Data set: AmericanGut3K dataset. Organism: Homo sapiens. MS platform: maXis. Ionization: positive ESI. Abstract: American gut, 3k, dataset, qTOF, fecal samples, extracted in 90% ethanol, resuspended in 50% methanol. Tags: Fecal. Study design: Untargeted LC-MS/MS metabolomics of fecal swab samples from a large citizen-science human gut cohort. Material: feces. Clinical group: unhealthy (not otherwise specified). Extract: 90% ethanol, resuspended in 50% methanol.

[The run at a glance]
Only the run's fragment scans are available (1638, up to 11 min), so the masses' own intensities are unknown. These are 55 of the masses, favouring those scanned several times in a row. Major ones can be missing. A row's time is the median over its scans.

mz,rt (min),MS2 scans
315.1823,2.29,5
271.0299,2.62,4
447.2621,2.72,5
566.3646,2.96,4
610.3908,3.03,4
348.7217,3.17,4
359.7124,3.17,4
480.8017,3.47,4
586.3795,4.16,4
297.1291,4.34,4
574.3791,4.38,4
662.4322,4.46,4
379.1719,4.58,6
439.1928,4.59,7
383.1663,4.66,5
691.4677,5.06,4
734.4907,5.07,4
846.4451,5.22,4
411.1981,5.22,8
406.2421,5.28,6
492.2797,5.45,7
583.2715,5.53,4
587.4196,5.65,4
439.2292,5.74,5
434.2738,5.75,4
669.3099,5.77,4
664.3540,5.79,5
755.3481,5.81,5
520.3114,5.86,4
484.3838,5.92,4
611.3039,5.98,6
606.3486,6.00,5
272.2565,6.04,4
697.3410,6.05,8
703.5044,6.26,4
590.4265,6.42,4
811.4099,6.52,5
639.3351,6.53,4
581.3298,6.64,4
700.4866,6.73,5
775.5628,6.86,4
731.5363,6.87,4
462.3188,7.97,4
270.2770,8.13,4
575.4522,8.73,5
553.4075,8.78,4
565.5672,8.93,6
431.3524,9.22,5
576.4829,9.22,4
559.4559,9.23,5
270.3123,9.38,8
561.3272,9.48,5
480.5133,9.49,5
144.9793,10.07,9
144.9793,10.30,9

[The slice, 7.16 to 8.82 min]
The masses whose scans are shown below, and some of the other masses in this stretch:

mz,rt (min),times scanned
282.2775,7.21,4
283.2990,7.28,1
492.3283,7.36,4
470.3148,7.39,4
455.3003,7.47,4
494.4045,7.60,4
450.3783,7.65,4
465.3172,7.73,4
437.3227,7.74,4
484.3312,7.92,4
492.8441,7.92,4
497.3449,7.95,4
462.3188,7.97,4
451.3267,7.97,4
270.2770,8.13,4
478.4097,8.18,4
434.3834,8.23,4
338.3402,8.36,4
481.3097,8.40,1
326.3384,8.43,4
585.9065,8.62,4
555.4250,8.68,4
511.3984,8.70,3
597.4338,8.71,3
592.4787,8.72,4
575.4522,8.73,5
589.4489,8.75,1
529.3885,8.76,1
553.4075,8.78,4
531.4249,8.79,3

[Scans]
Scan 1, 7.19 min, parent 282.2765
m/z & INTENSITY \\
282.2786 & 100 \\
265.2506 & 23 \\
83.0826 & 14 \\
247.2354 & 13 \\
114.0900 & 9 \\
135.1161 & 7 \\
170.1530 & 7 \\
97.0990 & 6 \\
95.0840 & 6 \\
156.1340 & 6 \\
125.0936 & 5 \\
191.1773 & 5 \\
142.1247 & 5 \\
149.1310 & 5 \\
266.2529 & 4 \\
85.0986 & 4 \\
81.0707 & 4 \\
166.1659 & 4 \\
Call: Precursor loses NH3 to 265.2506. Low-mass fragments fit 81.0707 C6H9+.

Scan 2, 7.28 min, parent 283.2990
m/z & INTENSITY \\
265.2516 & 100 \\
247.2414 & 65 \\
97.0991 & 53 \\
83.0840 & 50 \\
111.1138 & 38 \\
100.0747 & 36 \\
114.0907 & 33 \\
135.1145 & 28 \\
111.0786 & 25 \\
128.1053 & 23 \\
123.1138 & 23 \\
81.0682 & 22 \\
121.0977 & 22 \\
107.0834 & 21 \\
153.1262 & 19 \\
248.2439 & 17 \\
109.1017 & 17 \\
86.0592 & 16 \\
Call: No annotation.

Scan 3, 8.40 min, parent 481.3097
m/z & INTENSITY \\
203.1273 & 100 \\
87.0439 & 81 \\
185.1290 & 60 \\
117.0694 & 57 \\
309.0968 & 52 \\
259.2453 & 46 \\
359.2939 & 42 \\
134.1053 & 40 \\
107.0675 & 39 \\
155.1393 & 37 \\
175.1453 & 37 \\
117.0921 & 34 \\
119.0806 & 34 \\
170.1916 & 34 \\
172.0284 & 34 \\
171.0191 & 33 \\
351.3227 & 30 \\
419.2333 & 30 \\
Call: Low-mass fragments fit 119.0806 C4H11N2O2+, 117.0694 C9H9+, 87.0439 C4H7O2+.

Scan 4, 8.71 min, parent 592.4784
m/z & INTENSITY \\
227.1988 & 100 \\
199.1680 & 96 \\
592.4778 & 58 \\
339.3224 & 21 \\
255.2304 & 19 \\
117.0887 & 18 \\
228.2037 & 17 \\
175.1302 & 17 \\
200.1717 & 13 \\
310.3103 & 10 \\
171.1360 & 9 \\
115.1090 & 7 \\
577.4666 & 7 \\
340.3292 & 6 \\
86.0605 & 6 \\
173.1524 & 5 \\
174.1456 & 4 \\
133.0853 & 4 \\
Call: Best ion formula, uncertain: C32H66NO8+. This ion alone may not settle the call. Confidence 0.78.
Peak assignments: m/z 173.1524 C10H21O2+; m/z 199.1680 C12H23O2+; m/z 227.1988 C14H27O2+; m/z 255.2304 C16H31O2+; m/z 310.3103 C20H40NO+; m/z 592.4778 precursor

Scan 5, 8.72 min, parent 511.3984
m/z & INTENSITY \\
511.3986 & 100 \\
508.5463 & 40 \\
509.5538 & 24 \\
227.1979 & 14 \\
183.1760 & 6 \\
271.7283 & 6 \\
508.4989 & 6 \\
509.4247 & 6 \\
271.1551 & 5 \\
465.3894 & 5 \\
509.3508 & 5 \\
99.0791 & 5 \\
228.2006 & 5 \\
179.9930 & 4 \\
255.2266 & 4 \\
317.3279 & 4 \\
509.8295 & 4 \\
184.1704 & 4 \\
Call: Best ion formula, uncertain: C28H56NaO6+. This scan alone may not settle the call.

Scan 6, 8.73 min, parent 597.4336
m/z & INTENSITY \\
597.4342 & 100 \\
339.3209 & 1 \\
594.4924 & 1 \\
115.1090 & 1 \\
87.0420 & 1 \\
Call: Best ion formula, uncertain: C32H62NaO8+. This ion alone may not settle the call.

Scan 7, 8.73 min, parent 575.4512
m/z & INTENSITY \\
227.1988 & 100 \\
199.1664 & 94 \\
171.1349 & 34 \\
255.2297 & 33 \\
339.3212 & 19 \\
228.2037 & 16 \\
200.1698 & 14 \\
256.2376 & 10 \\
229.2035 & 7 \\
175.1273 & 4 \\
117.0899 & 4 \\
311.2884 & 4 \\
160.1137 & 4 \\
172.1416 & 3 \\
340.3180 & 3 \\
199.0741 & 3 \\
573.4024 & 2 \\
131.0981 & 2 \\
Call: The ion is C32H63O8+. This scan alone may not settle the call. Much of the strong signal is not assigned to this ion.

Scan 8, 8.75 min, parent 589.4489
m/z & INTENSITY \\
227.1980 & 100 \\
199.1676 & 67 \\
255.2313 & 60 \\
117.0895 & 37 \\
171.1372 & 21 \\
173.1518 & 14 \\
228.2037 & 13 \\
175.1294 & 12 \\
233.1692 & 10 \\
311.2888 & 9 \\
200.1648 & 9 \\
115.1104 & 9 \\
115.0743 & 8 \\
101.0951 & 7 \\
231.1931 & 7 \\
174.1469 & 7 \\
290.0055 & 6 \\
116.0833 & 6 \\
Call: Best ion formula, uncertain: C36H61O6+. This scan alone may not settle the call. Much of the strong signal is not assigned to this ion.

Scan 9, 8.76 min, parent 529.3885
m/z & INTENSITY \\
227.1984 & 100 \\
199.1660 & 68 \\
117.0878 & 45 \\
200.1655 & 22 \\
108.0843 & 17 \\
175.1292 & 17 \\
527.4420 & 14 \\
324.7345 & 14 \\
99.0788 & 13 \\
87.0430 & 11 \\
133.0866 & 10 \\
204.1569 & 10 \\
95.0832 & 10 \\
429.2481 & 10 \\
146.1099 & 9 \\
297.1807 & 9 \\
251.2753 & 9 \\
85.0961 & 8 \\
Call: Best ion formula, uncertain: C33H53O5+. This scan alone may not settle the call. Much of the strong signal is not assigned to this ion.

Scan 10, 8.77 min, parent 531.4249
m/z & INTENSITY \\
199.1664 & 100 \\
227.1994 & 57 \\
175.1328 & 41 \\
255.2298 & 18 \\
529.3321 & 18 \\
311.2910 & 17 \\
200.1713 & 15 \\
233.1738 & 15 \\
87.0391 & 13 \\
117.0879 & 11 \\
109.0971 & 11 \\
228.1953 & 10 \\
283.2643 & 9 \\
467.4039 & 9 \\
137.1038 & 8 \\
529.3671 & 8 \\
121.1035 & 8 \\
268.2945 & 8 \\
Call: Best ion formula, uncertain: C30H59O7+. Much of the strong signal is not assigned to this ion.

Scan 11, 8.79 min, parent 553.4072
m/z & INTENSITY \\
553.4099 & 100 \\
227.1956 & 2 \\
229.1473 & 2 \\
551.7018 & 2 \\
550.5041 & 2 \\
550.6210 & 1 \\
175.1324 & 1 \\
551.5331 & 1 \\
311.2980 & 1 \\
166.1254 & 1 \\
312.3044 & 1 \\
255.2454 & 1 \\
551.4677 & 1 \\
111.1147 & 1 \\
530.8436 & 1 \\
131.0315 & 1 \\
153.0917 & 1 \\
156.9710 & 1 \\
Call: The ion is C30H58NaO7+. This ion alone may not settle the call.

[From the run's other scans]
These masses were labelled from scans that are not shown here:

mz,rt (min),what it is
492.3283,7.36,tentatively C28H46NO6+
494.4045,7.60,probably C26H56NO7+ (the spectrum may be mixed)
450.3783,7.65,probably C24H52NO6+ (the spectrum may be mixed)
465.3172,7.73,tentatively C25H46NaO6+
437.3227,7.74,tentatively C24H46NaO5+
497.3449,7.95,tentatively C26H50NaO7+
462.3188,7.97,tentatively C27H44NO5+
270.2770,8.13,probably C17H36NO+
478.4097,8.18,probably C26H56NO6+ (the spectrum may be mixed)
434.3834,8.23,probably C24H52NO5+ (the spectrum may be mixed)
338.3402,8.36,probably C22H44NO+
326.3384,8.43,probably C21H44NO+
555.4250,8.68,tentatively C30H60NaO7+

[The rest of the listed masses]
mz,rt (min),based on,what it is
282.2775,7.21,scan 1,unknown
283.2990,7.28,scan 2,unknown
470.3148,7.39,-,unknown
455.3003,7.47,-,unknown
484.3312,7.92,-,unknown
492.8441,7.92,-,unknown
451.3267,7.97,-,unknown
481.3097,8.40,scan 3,unknown
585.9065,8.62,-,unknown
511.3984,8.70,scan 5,tentatively C28H56NaO6+
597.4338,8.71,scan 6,tentatively C32H62NaO8+
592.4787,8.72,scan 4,tentatively C32H66NO8+
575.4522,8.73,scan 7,probably C32H63O8+ (the spectrum may be mixed)
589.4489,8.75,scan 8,tentatively C36H61O6+ (the spectrum may be mixed)
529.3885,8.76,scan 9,tentatively C33H53O5+ (the spectrum may be mixed)
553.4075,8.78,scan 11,probably C30H58NaO7+
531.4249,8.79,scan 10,tentatively C30H59O7+ (the spectrum may be mixed)